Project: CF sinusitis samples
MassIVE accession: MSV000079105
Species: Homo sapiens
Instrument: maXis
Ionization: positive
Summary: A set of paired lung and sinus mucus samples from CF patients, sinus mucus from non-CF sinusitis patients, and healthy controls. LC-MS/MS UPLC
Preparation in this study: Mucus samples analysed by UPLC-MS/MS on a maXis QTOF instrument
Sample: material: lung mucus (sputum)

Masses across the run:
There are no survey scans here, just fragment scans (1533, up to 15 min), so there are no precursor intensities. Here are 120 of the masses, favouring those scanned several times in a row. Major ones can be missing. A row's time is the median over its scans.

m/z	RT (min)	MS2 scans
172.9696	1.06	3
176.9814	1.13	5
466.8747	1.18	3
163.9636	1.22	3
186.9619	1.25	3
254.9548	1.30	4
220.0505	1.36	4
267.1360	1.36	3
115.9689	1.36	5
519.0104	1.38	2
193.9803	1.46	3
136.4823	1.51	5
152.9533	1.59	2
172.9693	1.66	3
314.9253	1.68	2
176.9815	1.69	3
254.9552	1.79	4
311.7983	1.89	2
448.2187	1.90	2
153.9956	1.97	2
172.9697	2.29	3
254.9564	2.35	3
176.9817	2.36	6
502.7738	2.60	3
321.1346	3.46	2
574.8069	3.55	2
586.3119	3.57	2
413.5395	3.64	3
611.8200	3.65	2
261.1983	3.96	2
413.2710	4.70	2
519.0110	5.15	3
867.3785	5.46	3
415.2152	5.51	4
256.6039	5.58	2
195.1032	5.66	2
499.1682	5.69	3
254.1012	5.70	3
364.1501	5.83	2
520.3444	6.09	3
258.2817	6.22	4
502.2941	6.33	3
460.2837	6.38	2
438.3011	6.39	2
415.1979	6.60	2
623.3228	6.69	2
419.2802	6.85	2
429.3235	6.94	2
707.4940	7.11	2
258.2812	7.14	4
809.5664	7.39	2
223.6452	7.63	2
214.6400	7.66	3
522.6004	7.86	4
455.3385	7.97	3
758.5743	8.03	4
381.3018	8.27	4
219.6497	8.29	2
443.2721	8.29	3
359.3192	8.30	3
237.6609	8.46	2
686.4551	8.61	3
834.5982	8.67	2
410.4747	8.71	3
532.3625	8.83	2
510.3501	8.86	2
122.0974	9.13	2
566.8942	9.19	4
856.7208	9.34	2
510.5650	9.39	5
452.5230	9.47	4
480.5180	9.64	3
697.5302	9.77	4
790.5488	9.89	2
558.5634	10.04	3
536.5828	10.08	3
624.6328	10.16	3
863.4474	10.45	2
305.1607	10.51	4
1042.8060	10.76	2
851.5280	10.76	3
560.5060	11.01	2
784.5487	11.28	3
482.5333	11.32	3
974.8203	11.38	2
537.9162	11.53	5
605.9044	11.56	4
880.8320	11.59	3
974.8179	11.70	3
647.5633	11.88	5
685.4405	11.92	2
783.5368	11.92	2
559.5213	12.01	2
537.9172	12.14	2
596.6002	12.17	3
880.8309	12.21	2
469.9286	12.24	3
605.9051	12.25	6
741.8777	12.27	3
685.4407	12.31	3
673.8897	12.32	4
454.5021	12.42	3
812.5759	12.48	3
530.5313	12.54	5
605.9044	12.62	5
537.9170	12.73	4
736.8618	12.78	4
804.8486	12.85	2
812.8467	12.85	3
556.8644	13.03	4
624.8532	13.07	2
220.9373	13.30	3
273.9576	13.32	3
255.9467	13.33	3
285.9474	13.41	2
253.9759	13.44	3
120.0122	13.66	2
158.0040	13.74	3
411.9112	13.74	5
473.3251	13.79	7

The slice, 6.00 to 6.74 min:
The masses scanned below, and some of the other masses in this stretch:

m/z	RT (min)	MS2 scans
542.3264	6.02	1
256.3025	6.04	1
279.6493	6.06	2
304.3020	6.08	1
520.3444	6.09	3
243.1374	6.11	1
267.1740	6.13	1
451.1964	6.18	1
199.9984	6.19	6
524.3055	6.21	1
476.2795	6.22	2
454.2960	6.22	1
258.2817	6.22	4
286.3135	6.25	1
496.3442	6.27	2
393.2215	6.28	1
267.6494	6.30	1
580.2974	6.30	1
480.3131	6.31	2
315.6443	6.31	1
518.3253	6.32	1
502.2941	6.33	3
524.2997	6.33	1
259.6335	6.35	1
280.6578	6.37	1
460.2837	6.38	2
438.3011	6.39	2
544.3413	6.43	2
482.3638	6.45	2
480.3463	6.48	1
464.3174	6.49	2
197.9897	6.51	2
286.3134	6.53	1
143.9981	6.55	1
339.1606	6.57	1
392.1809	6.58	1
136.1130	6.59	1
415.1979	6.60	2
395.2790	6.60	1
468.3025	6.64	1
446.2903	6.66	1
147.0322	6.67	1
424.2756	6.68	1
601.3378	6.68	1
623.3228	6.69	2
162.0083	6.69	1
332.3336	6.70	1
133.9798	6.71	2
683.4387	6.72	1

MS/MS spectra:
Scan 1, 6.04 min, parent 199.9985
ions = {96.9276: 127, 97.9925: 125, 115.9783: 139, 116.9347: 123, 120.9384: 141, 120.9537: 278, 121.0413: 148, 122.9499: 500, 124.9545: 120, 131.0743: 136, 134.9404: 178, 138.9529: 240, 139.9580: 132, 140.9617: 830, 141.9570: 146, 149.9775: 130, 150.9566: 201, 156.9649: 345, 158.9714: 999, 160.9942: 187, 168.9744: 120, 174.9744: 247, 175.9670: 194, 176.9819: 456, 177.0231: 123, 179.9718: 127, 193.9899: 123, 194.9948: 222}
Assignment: Reads as inorganic or metal-containing ion. Estimated probability 0.80.

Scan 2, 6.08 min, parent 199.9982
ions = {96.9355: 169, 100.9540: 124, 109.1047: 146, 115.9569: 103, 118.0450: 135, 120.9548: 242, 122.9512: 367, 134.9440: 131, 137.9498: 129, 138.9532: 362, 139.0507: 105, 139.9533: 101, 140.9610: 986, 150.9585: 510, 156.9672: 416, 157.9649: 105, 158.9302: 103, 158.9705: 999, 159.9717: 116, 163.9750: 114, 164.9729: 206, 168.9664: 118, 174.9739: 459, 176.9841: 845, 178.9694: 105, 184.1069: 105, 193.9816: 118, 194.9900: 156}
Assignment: Reads as inorganic or metal-containing ion. Estimated probability 0.65.

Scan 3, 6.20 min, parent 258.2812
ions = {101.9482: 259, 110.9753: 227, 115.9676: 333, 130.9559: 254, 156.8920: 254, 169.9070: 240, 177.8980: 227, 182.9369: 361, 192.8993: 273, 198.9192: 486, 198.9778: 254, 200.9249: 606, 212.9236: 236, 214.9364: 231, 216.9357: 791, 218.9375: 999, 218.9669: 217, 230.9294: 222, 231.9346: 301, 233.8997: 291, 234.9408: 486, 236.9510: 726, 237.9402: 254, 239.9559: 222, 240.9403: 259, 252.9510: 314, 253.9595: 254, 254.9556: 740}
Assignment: Ion formula probably C16H36NO+. Much of the strong signal is not assigned to this ion.

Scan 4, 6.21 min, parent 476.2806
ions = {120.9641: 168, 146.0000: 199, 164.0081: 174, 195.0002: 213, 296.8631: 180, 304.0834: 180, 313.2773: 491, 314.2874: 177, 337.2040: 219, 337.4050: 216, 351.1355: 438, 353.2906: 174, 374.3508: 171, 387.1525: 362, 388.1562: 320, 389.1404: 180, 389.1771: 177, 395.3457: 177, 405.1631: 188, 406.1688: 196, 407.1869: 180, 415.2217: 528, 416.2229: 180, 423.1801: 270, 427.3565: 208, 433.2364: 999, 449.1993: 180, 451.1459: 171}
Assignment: The ion is C21H44NNaO7P+. This scan alone may not settle the call. Much of the strong signal is not assigned to this ion.

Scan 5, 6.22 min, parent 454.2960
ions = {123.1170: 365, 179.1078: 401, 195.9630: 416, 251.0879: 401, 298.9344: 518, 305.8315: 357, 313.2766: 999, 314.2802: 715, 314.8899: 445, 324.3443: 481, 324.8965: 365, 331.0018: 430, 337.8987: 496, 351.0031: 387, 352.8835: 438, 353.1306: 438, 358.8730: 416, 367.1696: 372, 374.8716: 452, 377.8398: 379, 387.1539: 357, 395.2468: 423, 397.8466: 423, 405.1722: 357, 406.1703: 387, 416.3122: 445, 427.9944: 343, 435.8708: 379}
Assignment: LPE 16:0, C21H44NO7P, [M+H]+; lysophosphatidylethanolamine by its class-specific fragments. The spectrum gives chain length, not branching or attachment site.
Fragment ions: 123.1170: C9H15+; 179.1078: C11H15O2+; 313.2766: C19H37O3+ (C2H8NO4P lost)

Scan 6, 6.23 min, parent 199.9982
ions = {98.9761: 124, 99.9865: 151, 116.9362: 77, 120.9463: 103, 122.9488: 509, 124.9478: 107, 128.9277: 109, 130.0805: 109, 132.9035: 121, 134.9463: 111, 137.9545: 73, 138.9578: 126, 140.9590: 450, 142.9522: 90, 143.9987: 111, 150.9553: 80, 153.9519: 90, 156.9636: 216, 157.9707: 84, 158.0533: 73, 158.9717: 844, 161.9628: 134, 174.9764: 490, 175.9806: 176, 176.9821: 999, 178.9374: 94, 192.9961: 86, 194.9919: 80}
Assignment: Reads as inorganic or metal-containing ion. Estimated probability 0.80.

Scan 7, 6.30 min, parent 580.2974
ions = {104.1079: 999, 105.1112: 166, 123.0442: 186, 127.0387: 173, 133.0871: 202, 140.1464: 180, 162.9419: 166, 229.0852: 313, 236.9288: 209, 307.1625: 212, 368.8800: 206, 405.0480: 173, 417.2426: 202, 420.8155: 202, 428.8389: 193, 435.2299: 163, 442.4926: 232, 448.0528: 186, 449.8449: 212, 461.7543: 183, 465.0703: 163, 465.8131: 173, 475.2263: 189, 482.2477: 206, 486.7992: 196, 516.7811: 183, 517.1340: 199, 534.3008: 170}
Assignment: Not annotated.

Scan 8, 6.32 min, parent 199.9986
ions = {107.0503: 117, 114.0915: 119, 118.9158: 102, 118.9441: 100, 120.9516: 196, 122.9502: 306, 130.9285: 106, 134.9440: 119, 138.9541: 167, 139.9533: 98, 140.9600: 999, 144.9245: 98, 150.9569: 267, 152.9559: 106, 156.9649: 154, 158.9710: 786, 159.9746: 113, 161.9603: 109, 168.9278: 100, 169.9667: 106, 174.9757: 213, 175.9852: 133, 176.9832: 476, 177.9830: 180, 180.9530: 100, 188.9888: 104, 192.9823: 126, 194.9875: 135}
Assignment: Reads as inorganic or metal-containing ion. Estimated probability 0.80.

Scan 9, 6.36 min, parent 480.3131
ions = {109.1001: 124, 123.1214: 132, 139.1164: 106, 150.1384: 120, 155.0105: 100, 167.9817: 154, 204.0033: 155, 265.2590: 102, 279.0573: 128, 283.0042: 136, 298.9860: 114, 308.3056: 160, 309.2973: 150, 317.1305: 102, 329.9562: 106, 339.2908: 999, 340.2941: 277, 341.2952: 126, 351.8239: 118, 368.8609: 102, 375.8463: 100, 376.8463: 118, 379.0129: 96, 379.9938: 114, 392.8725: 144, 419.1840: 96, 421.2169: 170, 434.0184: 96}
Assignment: LPE 18:1, C23H46NO7P, [M+H]+; lysophosphatidylethanolamine by its class-specific fragments.
Fragment ions: 155.0105: C3H8O5P+; 339.2908: C21H39O3+ (C2H8NO4P lost)

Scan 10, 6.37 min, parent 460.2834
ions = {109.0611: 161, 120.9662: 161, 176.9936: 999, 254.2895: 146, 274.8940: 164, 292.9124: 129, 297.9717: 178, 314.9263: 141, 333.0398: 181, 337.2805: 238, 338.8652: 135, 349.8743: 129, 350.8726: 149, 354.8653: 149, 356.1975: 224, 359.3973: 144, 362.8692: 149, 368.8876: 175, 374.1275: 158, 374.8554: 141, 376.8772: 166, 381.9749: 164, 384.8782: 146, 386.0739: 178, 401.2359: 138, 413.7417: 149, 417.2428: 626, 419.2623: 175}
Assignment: Tentatively the lipid LPE O-16:1 (C21H44NO6P, [M+Na]+). Much of the strong signal is not assigned to this ion.

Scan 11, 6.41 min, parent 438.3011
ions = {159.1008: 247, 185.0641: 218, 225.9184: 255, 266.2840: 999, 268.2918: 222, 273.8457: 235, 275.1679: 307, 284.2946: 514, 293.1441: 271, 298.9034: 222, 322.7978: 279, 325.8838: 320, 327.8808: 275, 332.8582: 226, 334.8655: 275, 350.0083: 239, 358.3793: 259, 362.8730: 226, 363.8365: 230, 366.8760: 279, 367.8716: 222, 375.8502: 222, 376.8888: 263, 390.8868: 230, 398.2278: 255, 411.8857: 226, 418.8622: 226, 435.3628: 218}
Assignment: Elutes with scan 10, and the two masses fit one molecule, C21H44NO6P, as [M+Na]+ there and [M+H]+ here. That would make the ion C21H45NO6P+.

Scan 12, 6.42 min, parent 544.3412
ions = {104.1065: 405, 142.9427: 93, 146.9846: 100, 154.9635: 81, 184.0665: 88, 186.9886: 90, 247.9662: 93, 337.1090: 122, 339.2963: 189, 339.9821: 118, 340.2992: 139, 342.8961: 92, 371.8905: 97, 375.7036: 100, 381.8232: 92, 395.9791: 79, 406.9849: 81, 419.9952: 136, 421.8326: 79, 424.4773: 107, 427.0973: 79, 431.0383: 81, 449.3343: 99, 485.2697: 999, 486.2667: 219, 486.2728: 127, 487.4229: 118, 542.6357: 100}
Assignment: Ion formula probably C26H52NNaO7P+. Much of the strong signal is not assigned to this ion.

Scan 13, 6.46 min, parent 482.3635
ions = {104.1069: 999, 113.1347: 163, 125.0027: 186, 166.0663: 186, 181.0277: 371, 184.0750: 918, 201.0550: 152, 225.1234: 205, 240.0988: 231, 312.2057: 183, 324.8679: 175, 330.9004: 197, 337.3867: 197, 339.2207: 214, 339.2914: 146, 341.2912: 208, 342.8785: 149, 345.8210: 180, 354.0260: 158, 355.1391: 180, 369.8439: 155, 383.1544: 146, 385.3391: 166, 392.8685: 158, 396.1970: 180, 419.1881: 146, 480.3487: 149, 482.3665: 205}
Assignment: Ion formula probably C24H53NO6P+. This ion alone may not settle the call.

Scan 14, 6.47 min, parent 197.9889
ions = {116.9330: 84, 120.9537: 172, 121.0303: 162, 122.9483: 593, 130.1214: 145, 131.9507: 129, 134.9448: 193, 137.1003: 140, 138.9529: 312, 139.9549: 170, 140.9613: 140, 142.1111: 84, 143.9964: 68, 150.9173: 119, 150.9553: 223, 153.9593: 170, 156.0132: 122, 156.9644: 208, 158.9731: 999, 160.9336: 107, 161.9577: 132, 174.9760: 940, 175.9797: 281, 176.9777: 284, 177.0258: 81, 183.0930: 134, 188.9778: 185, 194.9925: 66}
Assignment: Reads as inorganic or metal-containing ion. Estimated probability 0.80.

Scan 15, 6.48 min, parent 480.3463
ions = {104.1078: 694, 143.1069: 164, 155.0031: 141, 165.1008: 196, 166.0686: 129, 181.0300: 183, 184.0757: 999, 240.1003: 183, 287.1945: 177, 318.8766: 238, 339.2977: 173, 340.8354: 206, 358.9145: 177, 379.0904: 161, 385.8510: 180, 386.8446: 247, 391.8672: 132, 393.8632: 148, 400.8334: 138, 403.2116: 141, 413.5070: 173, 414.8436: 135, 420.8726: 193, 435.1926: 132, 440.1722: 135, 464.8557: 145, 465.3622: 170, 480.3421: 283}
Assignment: Ion formula probably C24H51NO6P+. This scan alone may not settle the call. Much of the strong signal is not assigned to this ion.

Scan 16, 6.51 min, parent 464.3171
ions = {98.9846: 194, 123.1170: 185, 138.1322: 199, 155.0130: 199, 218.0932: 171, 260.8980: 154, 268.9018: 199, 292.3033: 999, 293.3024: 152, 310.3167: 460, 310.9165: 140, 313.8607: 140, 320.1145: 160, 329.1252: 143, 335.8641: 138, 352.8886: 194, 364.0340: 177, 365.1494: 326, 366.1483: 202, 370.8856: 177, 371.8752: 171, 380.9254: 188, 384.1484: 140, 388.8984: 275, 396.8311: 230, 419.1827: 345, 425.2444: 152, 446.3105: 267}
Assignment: Ion formula probably C23H47NO6P+. Much of the strong signal is not assigned to this ion.

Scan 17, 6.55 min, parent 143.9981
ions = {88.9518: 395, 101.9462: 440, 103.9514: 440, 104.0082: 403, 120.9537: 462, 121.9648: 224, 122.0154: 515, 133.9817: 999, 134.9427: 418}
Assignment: Reads as inorganic or metal-containing ion. Estimated probability 0.65.

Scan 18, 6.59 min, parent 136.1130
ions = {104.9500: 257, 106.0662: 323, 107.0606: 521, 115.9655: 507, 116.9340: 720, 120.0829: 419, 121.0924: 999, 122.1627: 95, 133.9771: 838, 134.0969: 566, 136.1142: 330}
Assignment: The ion is C9H14N+. Much of the strong signal is not assigned to this ion.

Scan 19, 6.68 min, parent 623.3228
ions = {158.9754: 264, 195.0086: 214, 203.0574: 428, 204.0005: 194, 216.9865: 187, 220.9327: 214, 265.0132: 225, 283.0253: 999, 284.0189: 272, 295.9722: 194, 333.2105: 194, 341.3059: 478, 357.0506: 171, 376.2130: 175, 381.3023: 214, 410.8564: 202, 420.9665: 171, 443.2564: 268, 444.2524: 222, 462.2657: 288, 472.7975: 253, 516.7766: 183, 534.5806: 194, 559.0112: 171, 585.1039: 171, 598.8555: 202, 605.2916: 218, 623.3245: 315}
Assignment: Ion formula probably C27H53NaO12P+.

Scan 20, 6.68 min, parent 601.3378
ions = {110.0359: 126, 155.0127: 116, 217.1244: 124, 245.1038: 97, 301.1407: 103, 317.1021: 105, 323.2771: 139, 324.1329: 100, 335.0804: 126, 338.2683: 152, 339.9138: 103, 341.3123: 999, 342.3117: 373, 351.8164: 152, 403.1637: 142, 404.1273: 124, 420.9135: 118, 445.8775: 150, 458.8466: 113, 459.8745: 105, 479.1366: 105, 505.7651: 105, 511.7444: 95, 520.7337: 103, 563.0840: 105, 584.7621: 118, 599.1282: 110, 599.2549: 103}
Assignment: Ion formula probably C27H54O12P+. This scan alone may not settle the call.

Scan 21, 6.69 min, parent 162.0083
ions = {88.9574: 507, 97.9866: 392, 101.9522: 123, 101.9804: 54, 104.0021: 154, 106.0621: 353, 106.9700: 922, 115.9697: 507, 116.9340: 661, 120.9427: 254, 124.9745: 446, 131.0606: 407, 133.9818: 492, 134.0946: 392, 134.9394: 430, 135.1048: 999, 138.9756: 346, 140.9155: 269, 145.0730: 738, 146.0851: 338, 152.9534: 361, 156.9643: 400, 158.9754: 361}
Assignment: Reads as inorganic or metal-containing ion. Estimated probability 0.65.

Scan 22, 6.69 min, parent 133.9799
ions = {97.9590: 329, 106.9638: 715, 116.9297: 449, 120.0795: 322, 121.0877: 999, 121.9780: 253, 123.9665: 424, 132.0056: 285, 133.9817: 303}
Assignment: Reads as inorganic or metal-containing ion. This scan alone may not settle the call. Estimated probability 0.78.

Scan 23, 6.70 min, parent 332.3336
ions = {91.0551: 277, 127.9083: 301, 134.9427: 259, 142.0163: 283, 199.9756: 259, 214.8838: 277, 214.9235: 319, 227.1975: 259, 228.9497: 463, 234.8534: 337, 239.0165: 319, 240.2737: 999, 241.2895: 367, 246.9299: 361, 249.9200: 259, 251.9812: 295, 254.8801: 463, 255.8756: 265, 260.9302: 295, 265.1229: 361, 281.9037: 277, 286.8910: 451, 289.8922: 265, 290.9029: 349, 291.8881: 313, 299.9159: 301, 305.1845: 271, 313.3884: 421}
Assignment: Ion formula probably C23H42N+. Much of the strong signal is not assigned to this ion.

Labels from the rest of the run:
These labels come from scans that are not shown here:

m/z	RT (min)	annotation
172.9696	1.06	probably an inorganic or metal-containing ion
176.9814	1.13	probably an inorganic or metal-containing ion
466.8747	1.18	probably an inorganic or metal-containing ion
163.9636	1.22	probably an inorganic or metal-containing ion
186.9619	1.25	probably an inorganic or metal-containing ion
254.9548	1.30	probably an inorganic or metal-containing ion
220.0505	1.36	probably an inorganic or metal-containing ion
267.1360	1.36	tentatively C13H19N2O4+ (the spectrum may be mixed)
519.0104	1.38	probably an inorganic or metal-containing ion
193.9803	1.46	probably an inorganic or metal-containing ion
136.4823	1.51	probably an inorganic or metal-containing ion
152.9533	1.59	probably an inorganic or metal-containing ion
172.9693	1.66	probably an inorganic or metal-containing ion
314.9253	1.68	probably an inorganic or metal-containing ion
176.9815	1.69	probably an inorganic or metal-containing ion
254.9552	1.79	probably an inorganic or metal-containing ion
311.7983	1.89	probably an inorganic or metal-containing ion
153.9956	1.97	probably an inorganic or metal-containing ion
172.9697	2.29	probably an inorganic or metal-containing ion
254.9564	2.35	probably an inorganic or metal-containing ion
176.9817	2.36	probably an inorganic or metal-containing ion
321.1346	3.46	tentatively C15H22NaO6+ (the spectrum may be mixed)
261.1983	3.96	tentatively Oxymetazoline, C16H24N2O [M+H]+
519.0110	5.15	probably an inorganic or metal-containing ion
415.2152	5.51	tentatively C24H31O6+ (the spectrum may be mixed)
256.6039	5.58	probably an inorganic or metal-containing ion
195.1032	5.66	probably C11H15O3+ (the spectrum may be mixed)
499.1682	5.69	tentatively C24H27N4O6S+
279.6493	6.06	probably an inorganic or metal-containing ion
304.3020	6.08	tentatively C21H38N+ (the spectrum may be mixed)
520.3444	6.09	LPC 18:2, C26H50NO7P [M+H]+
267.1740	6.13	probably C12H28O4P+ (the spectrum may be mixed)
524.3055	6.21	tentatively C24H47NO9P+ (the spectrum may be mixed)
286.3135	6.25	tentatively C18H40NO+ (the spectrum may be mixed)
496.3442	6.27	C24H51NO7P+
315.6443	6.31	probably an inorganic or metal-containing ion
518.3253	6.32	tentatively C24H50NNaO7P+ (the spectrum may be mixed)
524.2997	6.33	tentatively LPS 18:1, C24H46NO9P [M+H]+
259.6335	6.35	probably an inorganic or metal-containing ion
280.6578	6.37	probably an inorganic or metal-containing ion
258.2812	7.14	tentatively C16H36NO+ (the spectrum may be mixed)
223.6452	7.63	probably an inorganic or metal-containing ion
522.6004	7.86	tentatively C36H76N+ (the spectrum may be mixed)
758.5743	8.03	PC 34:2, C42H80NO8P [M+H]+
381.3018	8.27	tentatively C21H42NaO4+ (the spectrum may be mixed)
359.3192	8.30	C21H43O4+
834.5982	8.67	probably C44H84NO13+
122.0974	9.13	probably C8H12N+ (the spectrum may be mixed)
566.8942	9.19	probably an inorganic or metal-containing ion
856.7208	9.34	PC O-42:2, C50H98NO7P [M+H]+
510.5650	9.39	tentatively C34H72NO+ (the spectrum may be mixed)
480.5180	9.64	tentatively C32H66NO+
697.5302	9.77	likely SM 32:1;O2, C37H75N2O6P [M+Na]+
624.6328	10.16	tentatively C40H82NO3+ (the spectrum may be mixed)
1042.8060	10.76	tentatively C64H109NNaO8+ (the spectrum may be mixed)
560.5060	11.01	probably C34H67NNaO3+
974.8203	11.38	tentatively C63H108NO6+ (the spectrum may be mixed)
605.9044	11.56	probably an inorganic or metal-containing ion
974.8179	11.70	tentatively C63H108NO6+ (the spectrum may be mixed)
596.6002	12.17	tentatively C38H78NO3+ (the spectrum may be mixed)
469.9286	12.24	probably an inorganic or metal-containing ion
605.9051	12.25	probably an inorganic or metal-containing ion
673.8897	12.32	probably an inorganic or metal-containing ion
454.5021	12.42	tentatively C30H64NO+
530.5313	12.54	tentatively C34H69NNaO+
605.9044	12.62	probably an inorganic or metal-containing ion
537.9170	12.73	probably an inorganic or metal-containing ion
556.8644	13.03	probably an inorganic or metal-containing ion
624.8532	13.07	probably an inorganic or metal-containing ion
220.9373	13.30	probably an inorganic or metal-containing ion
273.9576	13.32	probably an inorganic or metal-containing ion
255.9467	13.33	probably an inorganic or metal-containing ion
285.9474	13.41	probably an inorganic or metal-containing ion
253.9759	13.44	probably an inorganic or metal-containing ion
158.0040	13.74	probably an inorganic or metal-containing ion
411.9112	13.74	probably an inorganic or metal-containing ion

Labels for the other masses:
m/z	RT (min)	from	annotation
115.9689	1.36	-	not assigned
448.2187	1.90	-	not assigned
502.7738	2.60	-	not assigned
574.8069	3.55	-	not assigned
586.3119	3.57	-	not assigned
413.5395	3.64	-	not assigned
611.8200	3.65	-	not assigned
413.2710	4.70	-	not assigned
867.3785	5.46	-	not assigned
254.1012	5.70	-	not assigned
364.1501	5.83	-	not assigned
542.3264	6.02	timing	probably [M+Na]+ of the molecule that gives 520.3444 (LPC 18:2)
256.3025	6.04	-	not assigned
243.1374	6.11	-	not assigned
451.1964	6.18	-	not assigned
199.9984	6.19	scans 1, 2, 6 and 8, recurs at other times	probably an inorganic or metal-containing ion (perhaps background, or a peak's tail)
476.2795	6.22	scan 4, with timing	probably [M+Na]+ of the molecule that gives 454.2960 (LPE 16:0)
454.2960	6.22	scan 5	LPE 16:0, C21H44NO7P [M+H]+
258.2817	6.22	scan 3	tentatively C16H36NO+ (the spectrum may be mixed)
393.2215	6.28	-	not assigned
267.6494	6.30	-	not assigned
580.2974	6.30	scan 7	not assigned
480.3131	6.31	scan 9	LPE 18:1, C23H46NO7P [M+H]+
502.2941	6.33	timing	probably [M+Na]+ of the molecule that gives 480.3131 (LPE 18:1)
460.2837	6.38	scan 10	tentatively LPE O-16:1, C21H44NO6P [M+Na]+ (the spectrum may be mixed)
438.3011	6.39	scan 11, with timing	probably [M+H]+ of the molecule that gives 460.2837 (tentatively LPE O-16:1)
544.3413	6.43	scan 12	tentatively C26H52NNaO7P+ (the spectrum may be mixed)
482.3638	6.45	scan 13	tentatively C24H53NO6P+
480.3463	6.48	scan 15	tentatively C24H51NO6P+ (the spectrum may be mixed)
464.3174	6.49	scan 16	tentatively C23H47NO6P+ (the spectrum may be mixed)
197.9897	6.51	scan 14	probably an inorganic or metal-containing ion
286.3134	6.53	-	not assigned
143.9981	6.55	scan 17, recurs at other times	probably an inorganic or metal-containing ion (perhaps background, or a peak's tail)
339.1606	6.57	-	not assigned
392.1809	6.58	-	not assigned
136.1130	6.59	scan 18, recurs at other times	probably C9H14N+ (the spectrum may be mixed) (perhaps background, or a peak's tail)
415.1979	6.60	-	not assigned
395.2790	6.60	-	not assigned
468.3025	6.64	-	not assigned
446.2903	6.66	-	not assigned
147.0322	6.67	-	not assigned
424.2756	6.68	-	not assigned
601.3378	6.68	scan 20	tentatively C27H54O12P+
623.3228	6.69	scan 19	tentatively C27H53NaO12P+
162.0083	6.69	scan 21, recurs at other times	probably an inorganic or metal-containing ion (perhaps background, or a peak's tail)
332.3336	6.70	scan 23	tentatively C23H42N+ (the spectrum may be mixed)
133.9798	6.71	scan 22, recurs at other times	probably an inorganic or metal-containing ion (perhaps background, or a peak's tail)
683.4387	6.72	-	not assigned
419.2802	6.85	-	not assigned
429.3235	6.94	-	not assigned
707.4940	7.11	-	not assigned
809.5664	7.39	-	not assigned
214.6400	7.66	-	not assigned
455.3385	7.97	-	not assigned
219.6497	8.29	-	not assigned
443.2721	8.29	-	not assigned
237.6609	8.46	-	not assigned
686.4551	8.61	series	likely a PEG-type polymer or detergent, in a series with steps of C2H4O
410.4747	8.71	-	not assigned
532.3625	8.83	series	likely a PEG-type polymer or detergent, in a series with steps of C2H4O
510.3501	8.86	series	likely a PEG-type polymer or detergent, in a series with steps of C2H4O
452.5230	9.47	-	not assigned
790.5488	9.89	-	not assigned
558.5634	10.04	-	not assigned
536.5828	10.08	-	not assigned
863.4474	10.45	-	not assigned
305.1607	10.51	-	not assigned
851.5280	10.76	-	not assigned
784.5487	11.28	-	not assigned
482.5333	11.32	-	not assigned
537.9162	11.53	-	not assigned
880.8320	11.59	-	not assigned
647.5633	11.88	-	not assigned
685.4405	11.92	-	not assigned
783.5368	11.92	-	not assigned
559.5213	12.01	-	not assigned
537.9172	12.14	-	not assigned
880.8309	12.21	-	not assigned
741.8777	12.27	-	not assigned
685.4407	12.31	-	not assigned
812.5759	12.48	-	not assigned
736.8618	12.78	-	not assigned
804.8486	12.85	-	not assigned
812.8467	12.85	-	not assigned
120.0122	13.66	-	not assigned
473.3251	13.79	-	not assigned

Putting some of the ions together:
- At 6.09 min, 2 masses probably come from one molecule, LPC 18:2 (C26H50NO7P): 520.3444 [M+H]+ and 542.3264 [M+Na]+.
- At 6.22 min, 2 masses probably come from one molecule, LPE 16:0 (C21H44NO7P): 454.2960 [M+H]+ and 476.2795 [M+Na]+.
- At 6.31 min, 2 masses probably come from one molecule, LPE 18:1 (C23H46NO7P): 480.3131 [M+H]+ and 502.2941 [M+Na]+.
- At 6.38 min, 2 masses probably come from one molecule, tentatively LPE O-16:1 (C21H44NO6P): 460.2837 [M+Na]+ and 438.3011 [M+H]+.